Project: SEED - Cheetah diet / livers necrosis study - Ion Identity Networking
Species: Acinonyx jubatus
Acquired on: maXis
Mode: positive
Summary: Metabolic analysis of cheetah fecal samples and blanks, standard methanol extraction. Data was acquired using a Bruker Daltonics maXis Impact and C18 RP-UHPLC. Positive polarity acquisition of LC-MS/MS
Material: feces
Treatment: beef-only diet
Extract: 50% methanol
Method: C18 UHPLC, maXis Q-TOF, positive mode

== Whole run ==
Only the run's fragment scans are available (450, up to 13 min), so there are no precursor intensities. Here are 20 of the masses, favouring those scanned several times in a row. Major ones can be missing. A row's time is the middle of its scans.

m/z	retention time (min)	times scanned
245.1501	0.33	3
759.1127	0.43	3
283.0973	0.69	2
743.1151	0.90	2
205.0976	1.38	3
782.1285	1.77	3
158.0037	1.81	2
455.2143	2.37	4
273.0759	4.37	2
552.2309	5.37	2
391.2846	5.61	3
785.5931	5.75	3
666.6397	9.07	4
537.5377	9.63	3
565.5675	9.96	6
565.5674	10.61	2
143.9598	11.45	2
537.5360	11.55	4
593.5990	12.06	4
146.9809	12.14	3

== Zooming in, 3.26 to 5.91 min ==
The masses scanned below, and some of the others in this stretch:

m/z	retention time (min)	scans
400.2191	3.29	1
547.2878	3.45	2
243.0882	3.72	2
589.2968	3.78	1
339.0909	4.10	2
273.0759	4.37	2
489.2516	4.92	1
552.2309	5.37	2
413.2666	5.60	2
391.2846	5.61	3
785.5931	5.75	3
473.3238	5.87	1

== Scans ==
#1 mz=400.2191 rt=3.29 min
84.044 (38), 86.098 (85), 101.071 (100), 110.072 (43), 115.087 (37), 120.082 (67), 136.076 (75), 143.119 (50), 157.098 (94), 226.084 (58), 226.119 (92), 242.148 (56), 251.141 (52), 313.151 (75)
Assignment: Tentative composition C17H30N5O6+. Possibly formed in the source. (p = 0.51)

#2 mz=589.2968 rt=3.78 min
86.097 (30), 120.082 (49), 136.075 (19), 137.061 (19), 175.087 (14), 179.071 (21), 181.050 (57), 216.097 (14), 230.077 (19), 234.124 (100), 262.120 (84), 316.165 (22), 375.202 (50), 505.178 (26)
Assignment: Fragments with one fitting formula: 120.082 C8H10N+, 86.097 C5H12N+. Often a marker: 120.082 (phenylalanine immonium), 86.097 (leucine or isoleucine immonium); isomers are possible.

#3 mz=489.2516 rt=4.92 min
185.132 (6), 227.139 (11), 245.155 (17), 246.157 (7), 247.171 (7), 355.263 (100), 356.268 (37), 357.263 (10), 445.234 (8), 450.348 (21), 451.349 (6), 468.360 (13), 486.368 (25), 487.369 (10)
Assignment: Ion C24H41O8S+, likely [M+H]+ of C24H40O8S; structure open.

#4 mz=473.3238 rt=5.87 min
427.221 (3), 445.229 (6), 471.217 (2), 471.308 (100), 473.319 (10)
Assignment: Tentative composition C27H46NaO5+.

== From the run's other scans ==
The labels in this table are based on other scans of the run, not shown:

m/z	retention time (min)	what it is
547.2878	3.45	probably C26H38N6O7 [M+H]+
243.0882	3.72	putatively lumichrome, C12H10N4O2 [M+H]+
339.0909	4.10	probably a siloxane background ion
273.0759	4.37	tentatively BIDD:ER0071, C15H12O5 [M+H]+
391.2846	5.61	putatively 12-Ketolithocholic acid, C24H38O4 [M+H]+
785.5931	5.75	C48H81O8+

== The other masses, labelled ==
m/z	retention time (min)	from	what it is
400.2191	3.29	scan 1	tentatively C17H30N5O6+
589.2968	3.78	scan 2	unknown
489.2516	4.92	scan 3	probably C24H40O8S [M+H]+
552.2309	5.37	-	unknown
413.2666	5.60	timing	probably [M+Na]+ of the molecule that gives 391.2846 (putatively 12-Ketolithocholic acid)
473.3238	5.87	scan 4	tentatively C27H46NaO5+

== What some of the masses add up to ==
- At 5.61 min, 2 masses probably come from one molecule, putatively 12-Ketolithocholic acid (C24H38O4): 391.2846 [M+H]+ and 413.2666 [M+Na]+.